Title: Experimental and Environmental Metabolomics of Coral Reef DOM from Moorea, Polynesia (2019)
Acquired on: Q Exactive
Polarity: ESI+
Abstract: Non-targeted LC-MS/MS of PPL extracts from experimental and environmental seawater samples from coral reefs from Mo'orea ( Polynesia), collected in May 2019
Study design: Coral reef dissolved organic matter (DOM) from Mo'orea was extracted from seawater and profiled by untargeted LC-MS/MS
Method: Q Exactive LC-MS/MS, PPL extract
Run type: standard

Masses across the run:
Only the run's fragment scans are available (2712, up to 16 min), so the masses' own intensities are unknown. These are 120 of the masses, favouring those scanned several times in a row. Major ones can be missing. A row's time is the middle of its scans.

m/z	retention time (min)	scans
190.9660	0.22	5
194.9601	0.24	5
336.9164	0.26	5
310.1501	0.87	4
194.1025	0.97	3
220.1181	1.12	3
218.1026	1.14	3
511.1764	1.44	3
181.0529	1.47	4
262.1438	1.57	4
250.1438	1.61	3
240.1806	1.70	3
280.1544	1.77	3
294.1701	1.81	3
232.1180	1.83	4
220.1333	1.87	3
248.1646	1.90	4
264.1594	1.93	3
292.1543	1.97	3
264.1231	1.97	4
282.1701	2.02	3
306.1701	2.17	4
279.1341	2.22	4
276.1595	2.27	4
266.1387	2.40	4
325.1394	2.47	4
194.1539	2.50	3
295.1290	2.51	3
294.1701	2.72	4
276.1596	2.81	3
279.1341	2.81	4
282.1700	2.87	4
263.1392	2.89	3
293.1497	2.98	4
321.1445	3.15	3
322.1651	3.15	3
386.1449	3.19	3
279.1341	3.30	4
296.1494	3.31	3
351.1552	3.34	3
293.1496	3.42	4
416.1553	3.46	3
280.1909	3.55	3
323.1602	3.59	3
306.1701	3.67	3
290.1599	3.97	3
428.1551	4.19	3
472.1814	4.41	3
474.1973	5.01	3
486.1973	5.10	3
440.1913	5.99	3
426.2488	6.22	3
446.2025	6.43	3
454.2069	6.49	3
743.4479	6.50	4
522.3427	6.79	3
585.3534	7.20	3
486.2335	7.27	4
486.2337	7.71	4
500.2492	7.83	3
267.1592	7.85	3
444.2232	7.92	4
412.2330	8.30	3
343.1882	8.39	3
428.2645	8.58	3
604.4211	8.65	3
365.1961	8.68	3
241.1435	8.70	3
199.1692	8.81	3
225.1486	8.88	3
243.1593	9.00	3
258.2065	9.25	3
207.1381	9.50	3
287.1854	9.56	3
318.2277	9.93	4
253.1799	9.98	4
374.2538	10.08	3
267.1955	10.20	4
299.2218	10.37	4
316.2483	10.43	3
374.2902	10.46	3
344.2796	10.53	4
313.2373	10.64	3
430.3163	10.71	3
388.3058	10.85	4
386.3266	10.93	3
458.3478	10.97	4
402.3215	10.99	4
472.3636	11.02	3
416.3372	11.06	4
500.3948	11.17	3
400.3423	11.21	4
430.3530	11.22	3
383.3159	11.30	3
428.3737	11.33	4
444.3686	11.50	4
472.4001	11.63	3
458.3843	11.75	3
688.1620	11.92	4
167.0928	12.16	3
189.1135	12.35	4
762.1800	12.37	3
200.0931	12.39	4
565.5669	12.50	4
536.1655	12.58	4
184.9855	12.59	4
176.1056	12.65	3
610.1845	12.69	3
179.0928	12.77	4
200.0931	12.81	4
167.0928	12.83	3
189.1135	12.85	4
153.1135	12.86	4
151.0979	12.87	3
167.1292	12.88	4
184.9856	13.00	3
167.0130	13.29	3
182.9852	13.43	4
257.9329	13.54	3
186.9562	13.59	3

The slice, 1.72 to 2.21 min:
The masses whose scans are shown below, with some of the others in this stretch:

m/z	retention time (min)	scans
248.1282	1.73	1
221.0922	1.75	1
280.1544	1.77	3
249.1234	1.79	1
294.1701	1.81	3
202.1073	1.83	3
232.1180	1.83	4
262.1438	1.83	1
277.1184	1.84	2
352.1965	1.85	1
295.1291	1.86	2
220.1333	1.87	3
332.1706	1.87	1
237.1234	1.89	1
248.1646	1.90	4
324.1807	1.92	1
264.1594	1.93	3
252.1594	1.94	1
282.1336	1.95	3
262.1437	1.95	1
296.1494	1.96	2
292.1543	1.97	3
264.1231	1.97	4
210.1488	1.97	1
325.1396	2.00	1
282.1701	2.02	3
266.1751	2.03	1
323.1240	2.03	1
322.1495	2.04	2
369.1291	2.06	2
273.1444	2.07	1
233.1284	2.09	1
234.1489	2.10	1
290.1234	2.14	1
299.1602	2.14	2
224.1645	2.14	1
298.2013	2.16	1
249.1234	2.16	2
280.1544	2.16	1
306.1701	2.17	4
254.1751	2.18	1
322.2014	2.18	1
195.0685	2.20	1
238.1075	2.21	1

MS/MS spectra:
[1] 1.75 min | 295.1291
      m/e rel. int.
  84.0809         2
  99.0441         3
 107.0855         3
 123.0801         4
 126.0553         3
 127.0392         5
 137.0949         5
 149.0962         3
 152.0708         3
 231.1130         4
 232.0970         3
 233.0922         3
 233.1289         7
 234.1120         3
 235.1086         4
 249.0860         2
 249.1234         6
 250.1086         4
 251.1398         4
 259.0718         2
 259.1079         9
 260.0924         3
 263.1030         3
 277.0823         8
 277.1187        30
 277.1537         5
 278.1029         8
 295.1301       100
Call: Ion formula C14H19N2O5+; adduct and structure open. Confidence 1.00.
Peak assignments:
  84.0809: C5H10N+
  99.0441: C5H7O2+
  107.0855: C8H11+
  123.0801: C8H11O+
  126.0553: C6H8NO2+
  127.0392: C6H7O3+
  149.0962: C10H13O+
  152.0708: C8H10NO2+
  231.1130: C13H15N2O2+ loss of CH2O2 + H2O
  232.0970: C13H14NO3+ loss of CH5NO2
  233.0922: C12H13N2O3+ loss of C2H6O2
  233.1289: C13H17N2O2+ loss of CH2O3
  234.1120: C13H16NO3+ loss of CH3NO2
  235.1086: C12H15N2O3+ loss of C2H4O2
  249.1234: C13H17N2O3+ loss of CH2O2
  251.1398: C13H19N2O3+ loss of CO2
  259.1079: C14H15N2O3+ loss of 2 H2O
  260.0924: C14H14NO4+ loss of H2O + NH3
  263.1030: C13H15N2O4+ loss of CH4O
  277.1187: C14H17N2O4+ loss of H2O
  278.1029: C14H16NO5+ loss of NH3
  295.1301: C14H19N2O5+ (precursor)

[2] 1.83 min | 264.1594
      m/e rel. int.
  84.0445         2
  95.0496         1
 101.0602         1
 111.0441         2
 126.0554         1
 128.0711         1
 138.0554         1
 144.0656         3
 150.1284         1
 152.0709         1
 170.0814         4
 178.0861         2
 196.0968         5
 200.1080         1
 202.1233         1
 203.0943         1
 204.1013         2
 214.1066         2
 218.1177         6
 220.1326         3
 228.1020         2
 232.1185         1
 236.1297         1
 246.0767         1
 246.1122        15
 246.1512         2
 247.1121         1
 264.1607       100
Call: Ion formula C15H22NO3+; adduct and structure open. Confidence 0.91.
Peak assignments:
  84.0445: C4H6NO+
  95.0496: C6H7O+
  101.0602: C5H9O2+
  111.0441: C6H7O2+
  126.0554: C6H8NO2+
  128.0711: C6H10NO2+
  138.0554: C7H8NO2+
  144.0656: C6H10NO3+
  150.1284: C10H16N+
  152.0709: C8H10NO2+
  170.0814: C8H12NO3+ loss of C7H10
  178.0861: C10H12NO2+ loss of C5H10O
  196.0968: C10H14NO3+ loss of C5H8
  200.1080: C13H14NO+
  202.1233: C13H16NO+ loss of C2H6O2
  204.1013: C12H14NO2+ loss of C3H8O
  218.1177: C13H16NO2+ loss of C2H6O
  220.1326: C13H18NO2+ loss of C2H4O
  264.1607: C15H22NO3+ (precursor)

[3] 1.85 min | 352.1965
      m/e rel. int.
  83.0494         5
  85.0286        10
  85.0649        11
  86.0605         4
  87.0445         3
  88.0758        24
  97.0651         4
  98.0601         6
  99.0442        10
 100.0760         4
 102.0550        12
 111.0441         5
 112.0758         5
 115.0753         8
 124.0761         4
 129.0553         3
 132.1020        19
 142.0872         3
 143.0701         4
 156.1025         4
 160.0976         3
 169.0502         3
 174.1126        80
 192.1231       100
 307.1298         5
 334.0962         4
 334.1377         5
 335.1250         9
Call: C15H30NO8+; most likely C15H29NO8 as [M+H]+. No structure assigned. Confidence 0.98. Likely class: Organooxygen compounds.
Peak assignments:
  83.0494: C5H7O+
  85.0286: C4H5O2+
  85.0649: C5H9O+
  88.0758: C4H10NO+
  98.0601: C5H8NO+
  99.0442: C5H7O2+
  102.0550: C4H8NO2+
  111.0441: C6H7O2+
  112.0758: C6H10NO+
  115.0753: C6H11O2+
  132.1020: C6H14NO2+
  143.0701: C7H11O3+
  174.1126: C8H16NO3+
  192.1231: C8H18NO4+

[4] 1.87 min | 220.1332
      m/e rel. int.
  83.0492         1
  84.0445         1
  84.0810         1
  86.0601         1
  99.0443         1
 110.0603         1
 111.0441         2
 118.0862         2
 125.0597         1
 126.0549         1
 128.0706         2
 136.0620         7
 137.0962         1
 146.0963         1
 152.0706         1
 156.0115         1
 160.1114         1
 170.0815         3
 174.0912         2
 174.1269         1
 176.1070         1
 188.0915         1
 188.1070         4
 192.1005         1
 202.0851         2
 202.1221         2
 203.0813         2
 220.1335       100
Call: Best ion formula, uncertain: C13H18NO2+. Confidence 0.79.
Peak assignments:
  83.0492: C5H7O+
  84.0445: C4H6NO+
  84.0810: C5H10N+
  86.0601: C4H8NO+
  99.0443: C5H7O2+
  110.0603: C6H8NO+
  111.0441: C6H7O2+
  118.0862: C5H12NO2+
  125.0597: C7H9O2+ loss of C6H9N
  126.0549: C6H8NO2+ loss of C7H10
  128.0706: C6H10NO2+ loss of C7H8
  137.0962: C9H13O+ loss of C4H5NO
  146.0963: C10H12N+ loss of C3H6O2
  152.0706: C8H10NO2+ loss of C5H8
  160.1114: C11H14N+ loss of C2H4O2
  174.0912: C11H12NO+ loss of C2H6O
  174.1269: C12H16N+ loss of CH2O2
  176.1070: C11H14NO+ loss of C2H4O
  188.1070: C12H14NO+ loss of CH4O
  202.1221: C13H16NO+ loss of H2O
  220.1335: C13H18NO2+ (precursor)

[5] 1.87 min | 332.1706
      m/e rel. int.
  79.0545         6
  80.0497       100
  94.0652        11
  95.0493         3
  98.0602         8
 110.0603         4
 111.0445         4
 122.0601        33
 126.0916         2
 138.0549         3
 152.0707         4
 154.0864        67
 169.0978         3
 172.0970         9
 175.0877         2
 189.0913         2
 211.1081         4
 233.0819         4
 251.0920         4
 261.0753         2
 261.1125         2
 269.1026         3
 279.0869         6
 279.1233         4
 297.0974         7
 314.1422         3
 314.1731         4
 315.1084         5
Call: Best ion formula, uncertain: C15H26NO7+. Confidence 0.55.
Peak assignments:
  79.0545: C6H7+
  80.0497: C5H6N+
  94.0652: C6H8N+
  98.0602: C5H8NO+
  110.0603: C6H8NO+
  111.0445: C6H7O2+
  122.0601: C7H8NO+
  154.0864: C8H12NO2+
  172.0970: C8H14NO3+

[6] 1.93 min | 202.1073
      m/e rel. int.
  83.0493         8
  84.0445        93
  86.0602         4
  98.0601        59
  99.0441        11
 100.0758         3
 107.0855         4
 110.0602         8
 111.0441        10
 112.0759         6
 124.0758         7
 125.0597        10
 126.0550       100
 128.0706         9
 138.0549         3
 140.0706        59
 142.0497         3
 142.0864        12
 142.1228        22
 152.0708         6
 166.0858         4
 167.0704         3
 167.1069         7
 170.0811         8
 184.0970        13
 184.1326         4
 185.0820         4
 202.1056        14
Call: Ion formula C9H16NO4+; adduct and structure open. Confidence 1.00.
Peak assignments:
  83.0493: C5H7O+
  84.0445: C4H6NO+
  98.0601: C5H8NO+
  99.0441: C5H7O2+
  107.0855: C8H11+ loss of CH5NO4
  110.0602: C6H8NO+ loss of C3H8O3
  111.0441: C6H7O2+ loss of C3H9NO2
  112.0759: C6H10NO+ loss of C3H6O3
  124.0758: C7H10NO+ loss of C2H6O3
  125.0597: C7H9O2+ loss of C2H7NO2
  126.0550: C6H8NO2+ loss of C3H8O2
  128.0706: C6H10NO2+ loss of C3H6O2
  140.0706: C7H10NO2+ loss of C2H6O2
  142.0864: C7H12NO2+ loss of C2H4O2
  152.0708: C8H10NO2+
  170.0811: C8H12NO3+ loss of CH4O
  184.0970: C9H14NO3+ loss of H2O
  202.1056: C9H16NO4+ (precursor)

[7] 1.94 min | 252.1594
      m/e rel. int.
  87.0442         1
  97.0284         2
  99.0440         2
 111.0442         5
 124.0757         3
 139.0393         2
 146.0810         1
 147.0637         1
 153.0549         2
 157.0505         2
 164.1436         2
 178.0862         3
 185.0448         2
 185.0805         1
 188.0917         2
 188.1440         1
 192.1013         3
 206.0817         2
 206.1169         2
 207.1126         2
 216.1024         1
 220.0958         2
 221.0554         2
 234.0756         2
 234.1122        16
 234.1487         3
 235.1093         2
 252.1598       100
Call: Best ion formula, uncertain: C14H22NO3+. Confidence 0.59.
Peak assignments:
  87.0442: C4H7O2+
  97.0284: C5H5O2+
  99.0440: C5H7O2+
  111.0442: C6H7O2+
  124.0757: C7H10NO+
  139.0393: C7H7O3+
  146.0810: C6H12NO3+
  153.0549: C8H9O3+ loss of C6H13N
  164.1436: C11H18N+ loss of C3H4O3
  178.0862: C10H12NO2+ loss of C4H10O
  188.1440: C13H18N+ loss of CH2O2 + H2O
  192.1013: C11H14NO2+ loss of C3H8O
  206.1169: C12H16NO2+ loss of C2H6O
  234.1487: C14H20NO2+ loss of H2O
  252.1598: C14H22NO3+ (precursor)

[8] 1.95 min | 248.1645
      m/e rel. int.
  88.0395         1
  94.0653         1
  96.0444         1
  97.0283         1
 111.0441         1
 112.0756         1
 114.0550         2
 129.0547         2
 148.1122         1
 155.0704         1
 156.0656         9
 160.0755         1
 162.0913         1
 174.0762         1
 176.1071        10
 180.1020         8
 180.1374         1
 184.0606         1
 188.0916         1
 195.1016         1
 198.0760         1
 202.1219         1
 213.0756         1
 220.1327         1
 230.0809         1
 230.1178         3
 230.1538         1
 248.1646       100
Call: Best ion formula, uncertain: C15H22NO2+. Confidence 0.89.
Peak assignments:
  88.0395: C3H6NO2+
  94.0653: C6H8N+
  96.0444: C5H6NO+
  97.0283: C5H5O2+
  111.0441: C6H7O2+
  112.0756: C6H10NO+
  114.0550: C5H8NO2+
  148.1122: C10H14N+
  160.0755: C10H10NO+ loss of C5H12O
  162.0913: C10H12NO+ loss of C5H10O
  176.1071: C11H14NO+ loss of C4H8O
  180.1020: C10H14NO2+ loss of C5H8
  180.1374: C11H18NO+ loss of C4H4O
  202.1219: C13H16NO+ loss of C2H6O
  220.1327: C13H18NO2+ loss of C2H4
  230.1538: C15H20NO+ loss of H2O
  248.1646: C15H22NO2+ (precursor)

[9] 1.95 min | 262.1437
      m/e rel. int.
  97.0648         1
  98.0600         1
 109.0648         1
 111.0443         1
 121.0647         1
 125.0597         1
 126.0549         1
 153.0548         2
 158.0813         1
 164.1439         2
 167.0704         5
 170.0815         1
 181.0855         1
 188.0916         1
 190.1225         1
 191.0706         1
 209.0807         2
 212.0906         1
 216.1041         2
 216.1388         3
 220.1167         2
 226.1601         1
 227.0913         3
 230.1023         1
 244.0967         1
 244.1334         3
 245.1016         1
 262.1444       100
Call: Ion formula C15H20NO3+; adduct and structure open. Confidence 0.91.
Peak assignments:
  97.0648: C6H9O+
  98.0600: C5H8NO+
  109.0648: C7H9O+
  111.0443: C6H7O2+
  121.0647: C8H9O+
  125.0597: C7H9O2+
  126.0549: C6H8NO2+
  153.0548: C8H9O3+
  158.0813: C7H12NO3+
  164.1439: C11H18N+ loss of C4H2O3
  167.0704: C9H11O3+ loss of C6H9N
  170.0815: C8H12NO3+ loss of C7H8
  181.0855: C10H13O3+ loss of C5H7N
  190.1225: C12H16NO+ loss of C3H4O2
  191.0706: C11H11O3+ loss of C4H9N
  216.1388: C14H18NO+ loss of CH2O2
  244.1334: C15H18NO2+ loss of H2O
  262.1444: C15H20NO3+ (precursor)
Structure candidates for C15H19NO3 [M+H]+, most likely first:
  O=C1C=C2C(CCN3C(=O)CC4CCCCC243)CO1 0.10
  something else 0.90

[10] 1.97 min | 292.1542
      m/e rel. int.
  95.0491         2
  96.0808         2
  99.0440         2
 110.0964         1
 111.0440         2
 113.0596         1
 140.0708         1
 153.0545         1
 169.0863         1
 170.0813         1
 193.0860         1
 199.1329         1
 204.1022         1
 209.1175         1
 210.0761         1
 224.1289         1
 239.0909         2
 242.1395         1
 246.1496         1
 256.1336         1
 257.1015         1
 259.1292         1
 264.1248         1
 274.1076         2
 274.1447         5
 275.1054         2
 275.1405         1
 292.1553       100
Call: Ion formula C16H22NO4+; adduct and structure open. Confidence 0.98.
Peak assignments:
  95.0491: C6H7O+
  96.0808: C6H10N+
  99.0440: C5H7O2+
  110.0964: C7H12N+
  111.0440: C6H7O2+
  113.0596: C6H9O2+
  140.0708: C7H10NO2+
  153.0545: C8H9O3+
  169.0863: C9H13O3+
  170.0813: C8H12NO3+
  193.0860: C11H13O3+ loss of C5H9NO
  199.1329: C11H19O3+ loss of C5H3NO
  204.1022: C12H14NO2+ loss of C4H8O2
  209.1175: C12H17O3+ loss of C4H5NO
  210.0761: C10H12NO4+ loss of C6H10
  224.1289: C12H18NO3+ loss of C4H4O
  242.1395: C12H20NO4+ loss of C4H2
  246.1496: C15H20NO2+ loss of CH2O2
  256.1336: C16H18NO2+ loss of 2 H2O
  274.1447: C16H20NO3+ loss of H2O
  292.1553: C16H22NO4+ (precursor)
Structure candidates for C16H21NO4 [M+H]+, most likely first:
  O=C1CC2CC3C(=O)C4(O)N5CCCC13C4(C2)C(O)CC5 0.06
  O=C1C=C2C(O)(CCCN3CCC4=CCC(O)CC423)CO1 0.04
  something else 0.90

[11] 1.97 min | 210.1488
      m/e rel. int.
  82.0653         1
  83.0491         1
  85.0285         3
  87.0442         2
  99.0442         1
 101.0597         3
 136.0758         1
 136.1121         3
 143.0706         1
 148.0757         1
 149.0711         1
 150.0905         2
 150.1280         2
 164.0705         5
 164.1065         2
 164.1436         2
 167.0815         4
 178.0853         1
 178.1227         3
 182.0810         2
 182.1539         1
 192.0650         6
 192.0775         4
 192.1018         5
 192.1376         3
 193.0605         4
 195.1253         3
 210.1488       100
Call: Best ion formula, uncertain: C12H20NO2+. Confidence 0.52.
Peak assignments:
  82.0653: C5H8N+
  83.0491: C5H7O+
  85.0285: C4H5O2+
  87.0442: C4H7O2+
  99.0442: C5H7O2+
  101.0597: C5H9O2+
  136.0758: C8H10NO+ loss of C4H10O
  136.1121: C9H14N+ loss of C3H6O2
  148.0757: C9H10NO+
  150.0905: C9H12NO+ loss of C3H8O
  150.1280: C10H16N+ loss of C2H4O2
  164.1065: C10H14NO+ loss of C2H6O
  164.1436: C11H18N+ loss of CH2O2
  178.1227: C11H16NO+ loss of CH4O
  182.1539: C11H20NO+ loss of CO
  192.1376: C12H18NO+ loss of H2O
  195.1253: C11H17NO2+•
  210.1488: C12H20NO2+ (precursor)

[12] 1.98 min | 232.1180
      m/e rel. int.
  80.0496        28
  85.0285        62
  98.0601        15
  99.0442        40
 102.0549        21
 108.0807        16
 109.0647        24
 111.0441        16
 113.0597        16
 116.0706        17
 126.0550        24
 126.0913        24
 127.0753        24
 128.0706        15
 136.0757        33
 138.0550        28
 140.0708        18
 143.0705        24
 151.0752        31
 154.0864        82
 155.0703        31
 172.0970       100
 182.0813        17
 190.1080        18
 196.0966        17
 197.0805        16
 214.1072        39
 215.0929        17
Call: C10H18NO5+; most likely C10H17NO5 as [M+H]+. No structure assigned. Confidence 0.86.
Peak assignments:
  80.0496: C5H6N+
  85.0285: C4H5O2+
  98.0601: C5H8NO+
  99.0442: C5H7O2+
  102.0549: C4H8NO2+
  108.0807: C7H10N+
  109.0647: C7H9O+
  111.0441: C6H7O2+
  113.0597: C6H9O2+
  116.0706: C5H10NO2+
  126.0550: C6H8NO2+
  126.0913: C7H12NO+
  127.0753: C7H11O2+
  128.0706: C6H10NO2+
  136.0757: C8H10NO+
  138.0550: C7H8NO2+
  140.0708: C7H10NO2+ loss of C3H8O3
  143.0705: C7H11O3+ loss of C3H7NO2
  151.0752: C9H11O2+
  154.0864: C8H12NO2+ loss of C2H6O3
  155.0703: C8H11O3+ loss of C2H7NO2
  172.0970: C8H14NO3+ loss of C2H4O2
  182.0813: C9H12NO3+
  190.1080: C8H16NO4+ loss of C2H2O
  196.0966: C10H14NO3+ loss of 2 H2O
  197.0805: C10H13O4+ loss of H2O + NH3
  214.1072: C10H16NO4+ loss of H2O

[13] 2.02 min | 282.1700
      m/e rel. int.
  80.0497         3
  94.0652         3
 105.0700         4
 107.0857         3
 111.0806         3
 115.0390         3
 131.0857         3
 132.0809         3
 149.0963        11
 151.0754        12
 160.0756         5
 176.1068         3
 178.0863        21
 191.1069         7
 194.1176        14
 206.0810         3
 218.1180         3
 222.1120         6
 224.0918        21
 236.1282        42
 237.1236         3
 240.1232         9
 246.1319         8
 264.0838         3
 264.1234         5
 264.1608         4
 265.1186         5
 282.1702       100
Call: Ion formula C15H24NO4+; adduct and structure open. Confidence 1.00.
Peak assignments:
  80.0497: C5H6N+
  94.0652: C6H8N+
  105.0700: C8H9+
  107.0857: C8H11+
  111.0806: C7H11O+
  115.0390: C5H7O3+
  131.0857: C10H11+
  132.0809: C9H10N+
  149.0963: C10H13O+
  151.0754: C9H11O2+
  176.1068: C11H14NO+
  178.0863: C10H12NO2+
  191.1069: C12H15O2+ loss of C3H9NO2
  194.1176: C11H16NO2+ loss of C4H8O2
  218.1180: C13H16NO2+
  222.1120: C12H16NO3+ loss of C3H8O
  224.0918: C11H14NO4+ loss of C4H10
  236.1282: C13H18NO3+ loss of C2H6O
  240.1232: C12H18NO4+ loss of C3H6
  282.1702: C15H24NO4+ (precursor)

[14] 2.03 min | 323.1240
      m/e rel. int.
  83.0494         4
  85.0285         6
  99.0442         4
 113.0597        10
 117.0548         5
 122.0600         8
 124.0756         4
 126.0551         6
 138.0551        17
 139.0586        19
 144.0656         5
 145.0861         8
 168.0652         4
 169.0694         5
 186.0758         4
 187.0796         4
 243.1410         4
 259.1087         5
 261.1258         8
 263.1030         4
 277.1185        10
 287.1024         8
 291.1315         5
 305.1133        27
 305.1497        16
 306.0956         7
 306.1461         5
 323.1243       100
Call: Ion formula C15H19N2O6+; adduct and structure open. Confidence 0.98.
Peak assignments:
  83.0494: C5H7O+
  85.0285: C4H5O2+
  99.0442: C5H7O2+
  113.0597: C6H9O2+
  117.0548: C5H9O3+
  122.0600: C7H8NO+
  124.0756: C7H10NO+
  126.0551: C6H8NO2+
  138.0551: C7H8NO2+
  144.0656: C6H10NO3+
  145.0861: C7H13O3+
  168.0652: C8H10NO3+
  186.0758: C8H12NO4+
  259.1087: C14H15N2O3+ loss of CH2O2 + H2O
  263.1030: C13H15N2O4+ loss of C2H4O2
  277.1185: C14H17N2O4+ loss of CH2O2
  287.1024: C15H15N2O4+ loss of 2 H2O
  305.1133: C15H17N2O5+ loss of H2O
  323.1243: C15H19N2O6+ (precursor)

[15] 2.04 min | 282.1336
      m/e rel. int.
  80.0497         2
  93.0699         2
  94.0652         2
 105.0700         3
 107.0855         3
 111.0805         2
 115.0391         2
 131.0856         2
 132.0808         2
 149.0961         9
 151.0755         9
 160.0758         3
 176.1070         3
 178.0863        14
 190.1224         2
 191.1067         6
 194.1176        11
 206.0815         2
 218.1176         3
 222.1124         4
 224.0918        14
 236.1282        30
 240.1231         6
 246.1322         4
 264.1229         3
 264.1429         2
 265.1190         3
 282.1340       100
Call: C14H20NO5+; most likely C14H19NO5 as [M+H]+. No structure assigned. Confidence 0.95. Likely class: Carboxylic acids and derivatives.
Peak assignments:
  80.0497: C5H6N+
  93.0699: C7H9+
  94.0652: C6H8N+
  105.0700: C8H9+
  107.0855: C8H11+
  111.0805: C7H11O+
  115.0391: C5H7O3+
  131.0856: C10H11+
  132.0808: C9H10N+
  149.0961: C10H13O+
  151.0755: C9H11O2+
  160.0758: C10H10NO+
  176.1070: C11H14NO+
  178.0863: C10H12NO2+
  190.1224: C12H16NO+ loss of C2H4O4
  191.1067: C12H15O2+ loss of C2H5NO3
  194.1176: C11H16NO2+ loss of C3H4O3
  206.0815: C11H12NO3+ loss of C3H8O2
  218.1176: C13H16NO2+ loss of CH2O2 + H2O
  222.1124: C12H16NO3+ loss of C2H4O2
  224.0918: C11H14NO4+ loss of C3H6O
  236.1282: C13H18NO3+ loss of CH2O2
  240.1231: C12H18NO4+ loss of C2H2O
  264.1229: C14H18NO4+ loss of H2O
  282.1340: C14H20NO5+ (precursor)
Structure candidates for C14H19NO5 [M+H]+, most likely first:
  CC(=O)C=CC=C(C)C1CNC(C(=O)O)C1CC(=O)O (in silico) 0.22
  something else 0.78

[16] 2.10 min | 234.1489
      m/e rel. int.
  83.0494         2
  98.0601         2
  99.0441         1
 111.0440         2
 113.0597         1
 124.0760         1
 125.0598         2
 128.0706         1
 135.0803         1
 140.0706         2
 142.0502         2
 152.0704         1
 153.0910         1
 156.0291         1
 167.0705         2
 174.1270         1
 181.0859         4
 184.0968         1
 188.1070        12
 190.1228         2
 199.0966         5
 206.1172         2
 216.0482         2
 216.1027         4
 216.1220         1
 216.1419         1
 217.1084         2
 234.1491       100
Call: Best ion formula, uncertain: C14H20NO2+. Confidence 0.75.
Peak assignments:
  83.0494: C5H7O+
  98.0601: C5H8NO+
  99.0441: C5H7O2+
  111.0440: C6H7O2+
  113.0597: C6H9O2+
  124.0760: C7H10NO+
  125.0598: C7H9O2+
  128.0706: C6H10NO2+
  135.0803: C9H11O+ loss of C5H9NO
  140.0706: C7H10NO2+ loss of C7H10
  152.0704: C8H10NO2+ loss of C6H10
  153.0910: C9H13O2+ loss of C5H7N
  174.1270: C12H16N+ loss of C2H4O2
  188.1070: C12H14NO+ loss of C2H6O
  190.1228: C12H16NO+ loss of C2H4O
  206.1172: C12H16NO2+ loss of C2H4
  234.1491: C14H20NO2+ (precursor)

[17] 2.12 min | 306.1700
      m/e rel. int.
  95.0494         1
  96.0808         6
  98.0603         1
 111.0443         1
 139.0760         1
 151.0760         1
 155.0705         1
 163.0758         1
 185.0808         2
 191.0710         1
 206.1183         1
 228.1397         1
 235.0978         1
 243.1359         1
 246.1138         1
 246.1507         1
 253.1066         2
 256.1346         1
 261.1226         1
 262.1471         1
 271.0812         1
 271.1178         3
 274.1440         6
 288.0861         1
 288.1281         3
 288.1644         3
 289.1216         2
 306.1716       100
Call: C17H24NO4+; most likely C17H23NO4 as [M+H]+. No structure assigned. Confidence 0.87.
Peak assignments:
  95.0494: C6H7O+
  96.0808: C6H10N+
  98.0603: C5H8NO+
  111.0443: C6H7O2+
  139.0760: C8H11O2+
  151.0760: C9H11O2+
  155.0705: C8H11O3+
  163.0758: C10H11O2+
  185.0808: C9H13O4+
  191.0710: C11H11O3+
  206.1183: C12H16NO2+
  274.1440: C16H20NO3+ loss of CH4O
  306.1716: C17H24NO4+ (precursor)
Structure candidates for C17H23NO4 [M+H]+, most likely first:
  COC1CC=C2CCN3CCCC4(O)COC(=O)C=C4C23C1 0.18
  something else 0.82

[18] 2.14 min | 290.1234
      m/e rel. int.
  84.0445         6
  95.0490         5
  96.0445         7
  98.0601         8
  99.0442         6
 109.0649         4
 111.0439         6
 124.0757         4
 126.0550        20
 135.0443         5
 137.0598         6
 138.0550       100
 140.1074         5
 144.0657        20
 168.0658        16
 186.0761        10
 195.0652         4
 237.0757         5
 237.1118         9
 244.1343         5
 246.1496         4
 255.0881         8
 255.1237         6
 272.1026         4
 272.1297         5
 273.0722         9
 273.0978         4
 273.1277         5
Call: Ion formula C12H20NO7+; adduct and structure open. Confidence 1.00. Likely class: Organooxygen compounds.
Peak assignments:
  84.0445: C4H6NO+
  95.0490: C6H7O+
  96.0445: C5H6NO+
  98.0601: C5H8NO+
  99.0442: C5H7O2+
  109.0649: C7H9O+
  111.0439: C6H7O2+
  124.0757: C7H10NO+
  126.0550: C6H8NO2+
  135.0443: C8H7O2+
  137.0598: C8H9O2+
  138.0550: C7H8NO2+
  140.1074: C8H14NO+
  144.0657: C6H10NO3+
  168.0658: C8H10NO3+
  186.0761: C8H12NO4+
  195.0652: C10H11O4+
  237.0757: C12H13O5+ loss of 2 H2O + NH3
Structure candidates for C12H19NO7 [M+H]+, most likely first:
  C=C(C)C(=O)OC1OC(CO)C(O)C(O)C1NC(C)=O 0.13
  CC(=O)N(C(=O)C1CC1)C1C(O)OC(CO)C(O)C1O (in silico) 0.04
  C=C(C)C(=O)OCC1OC(O)C(NC(C)=O)C(O)C1O 0.03
  something else 0.80

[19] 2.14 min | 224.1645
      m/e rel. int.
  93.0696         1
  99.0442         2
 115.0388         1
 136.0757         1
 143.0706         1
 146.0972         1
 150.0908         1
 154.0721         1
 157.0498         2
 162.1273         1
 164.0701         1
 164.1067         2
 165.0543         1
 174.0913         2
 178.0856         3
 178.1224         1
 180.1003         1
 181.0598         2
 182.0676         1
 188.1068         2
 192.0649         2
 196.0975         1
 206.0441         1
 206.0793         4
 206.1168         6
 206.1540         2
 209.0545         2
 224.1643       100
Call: Best ion formula, uncertain: C13H22NO2+. May be an in-source fragment.

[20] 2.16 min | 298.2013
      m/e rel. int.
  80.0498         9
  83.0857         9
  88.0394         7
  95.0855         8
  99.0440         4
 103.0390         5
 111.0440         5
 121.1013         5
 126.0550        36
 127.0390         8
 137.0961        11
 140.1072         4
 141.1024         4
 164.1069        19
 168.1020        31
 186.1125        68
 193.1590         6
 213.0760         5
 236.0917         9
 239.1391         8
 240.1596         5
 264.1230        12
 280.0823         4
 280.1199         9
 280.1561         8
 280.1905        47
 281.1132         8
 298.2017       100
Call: Ion formula C16H28NO4+; adduct and structure open. Confidence 1.00.
Peak assignments:
  80.0498: C5H6N+
  83.0857: C6H11+
  88.0394: C3H6NO2+
  95.0855: C7H11+
  99.0440: C5H7O2+
  103.0390: C4H7O3+
  111.0440: C6H7O2+
  121.1013: C9H13+
  126.0550: C6H8NO2+
  127.0390: C6H7O3+
  137.0961: C9H13O+
  140.1072: C8H14NO+
  164.1069: C10H14NO+
  168.1020: C9H14NO2+
  186.1125: C9H16NO3+
  193.1590: C13H21O+
  240.1596: C13H22NO3+ loss of C3H6O
  280.1905: C16H26NO3+ loss of H2O
  298.2017: C16H28NO4+ (precursor)

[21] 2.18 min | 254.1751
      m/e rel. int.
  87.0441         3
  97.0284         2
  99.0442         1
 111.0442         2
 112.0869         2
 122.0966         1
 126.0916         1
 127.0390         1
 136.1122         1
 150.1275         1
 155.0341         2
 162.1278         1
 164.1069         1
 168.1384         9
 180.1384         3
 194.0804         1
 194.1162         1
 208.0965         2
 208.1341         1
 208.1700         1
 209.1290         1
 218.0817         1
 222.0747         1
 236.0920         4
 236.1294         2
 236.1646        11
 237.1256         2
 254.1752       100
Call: Best ion formula, uncertain: C14H24NO3+. Confidence 0.89.
Peak assignments:
  87.0441: C4H7O2+
  97.0284: C5H5O2+
  99.0442: C5H7O2+
  111.0442: C6H7O2+
  122.0966: C8H12N+
  126.0916: C7H12NO+
  127.0390: C6H7O3+
  136.1122: C9H14N+
  150.1275: C10H16N+
  162.1278: C11H16N+ loss of C3H8O3
  164.1069: C10H14NO+ loss of C4H10O2
  168.1384: C10H18NO+ loss of C4H6O2
  180.1384: C11H18NO+ loss of C3H6O2
  208.1341: C12H18NO2+ loss of C2H6O
  208.1700: C13H22NO+ loss of CH2O2
  236.1646: C14H22NO2+ loss of H2O
  254.1752: C14H24NO3+ (precursor)

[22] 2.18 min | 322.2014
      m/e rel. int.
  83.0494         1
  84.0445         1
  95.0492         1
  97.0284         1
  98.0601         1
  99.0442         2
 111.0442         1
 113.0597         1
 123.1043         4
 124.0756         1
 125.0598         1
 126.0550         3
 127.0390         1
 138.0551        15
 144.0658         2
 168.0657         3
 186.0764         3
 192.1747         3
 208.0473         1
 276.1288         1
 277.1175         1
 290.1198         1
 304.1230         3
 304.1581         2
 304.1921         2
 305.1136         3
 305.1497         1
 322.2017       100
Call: Ion formula C18H28NO4+; adduct and structure open. Confidence 0.99.
Peak assignments:
  83.0494: C5H7O+
  84.0445: C4H6NO+
  95.0492: C6H7O+
  97.0284: C5H5O2+
  98.0601: C5H8NO+
  99.0442: C5H7O2+
  111.0442: C6H7O2+
  113.0597: C6H9O2+
  124.0756: C7H10NO+
  125.0598: C7H9O2+
  126.0550: C6H8NO2+
  127.0390: C6H7O3+
  138.0551: C7H8NO2+
  144.0658: C6H10NO3+
  168.0657: C8H10NO3+
  186.0764: C8H12NO4+
  192.1747: C13H22N+
  322.2017: C18H28NO4+ (precursor)

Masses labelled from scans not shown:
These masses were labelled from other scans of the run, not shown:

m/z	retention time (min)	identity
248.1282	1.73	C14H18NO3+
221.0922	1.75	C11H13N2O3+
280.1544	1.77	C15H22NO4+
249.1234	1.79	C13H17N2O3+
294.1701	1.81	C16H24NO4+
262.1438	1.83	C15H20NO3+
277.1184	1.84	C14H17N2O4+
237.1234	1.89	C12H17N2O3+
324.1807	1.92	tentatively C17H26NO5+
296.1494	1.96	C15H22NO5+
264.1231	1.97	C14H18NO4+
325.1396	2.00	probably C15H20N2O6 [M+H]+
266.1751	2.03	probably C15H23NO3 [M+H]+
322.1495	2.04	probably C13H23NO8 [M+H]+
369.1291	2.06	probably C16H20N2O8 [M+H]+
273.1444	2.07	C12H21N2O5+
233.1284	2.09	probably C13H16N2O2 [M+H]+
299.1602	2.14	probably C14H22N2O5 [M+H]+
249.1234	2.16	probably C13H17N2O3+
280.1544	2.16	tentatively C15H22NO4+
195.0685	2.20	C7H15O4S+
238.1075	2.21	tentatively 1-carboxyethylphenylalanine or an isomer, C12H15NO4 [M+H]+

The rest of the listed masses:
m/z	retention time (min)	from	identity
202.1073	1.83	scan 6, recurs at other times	C9H16NO4+ (perhaps background, or a peak's tail)
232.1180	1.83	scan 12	probably C10H17NO5 [M+H]+
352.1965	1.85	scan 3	probably C15H29NO8 [M+H]+
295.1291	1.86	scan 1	C14H19N2O5+
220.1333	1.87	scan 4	tentatively C13H18NO2+
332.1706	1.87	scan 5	tentatively C15H26NO7+
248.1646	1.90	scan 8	tentatively C15H22NO2+
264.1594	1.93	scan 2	C15H22NO3+
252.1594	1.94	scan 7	tentatively C14H22NO3+
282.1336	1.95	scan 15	probably C14H19NO5 [M+H]+
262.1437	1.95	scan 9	C15H20NO3+
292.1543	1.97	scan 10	C16H22NO4+
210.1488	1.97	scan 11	tentatively C12H20NO2+
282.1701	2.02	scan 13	C15H24NO4+
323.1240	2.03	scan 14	C15H19N2O6+
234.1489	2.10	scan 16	tentatively C14H20NO2+
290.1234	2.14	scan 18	C12H20NO7+
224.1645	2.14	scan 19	tentatively C13H22NO2+
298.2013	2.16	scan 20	C16H28NO4+
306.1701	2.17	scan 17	probably C17H23NO4 [M+H]+
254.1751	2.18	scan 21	tentatively C14H24NO3+
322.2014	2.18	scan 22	C18H28NO4+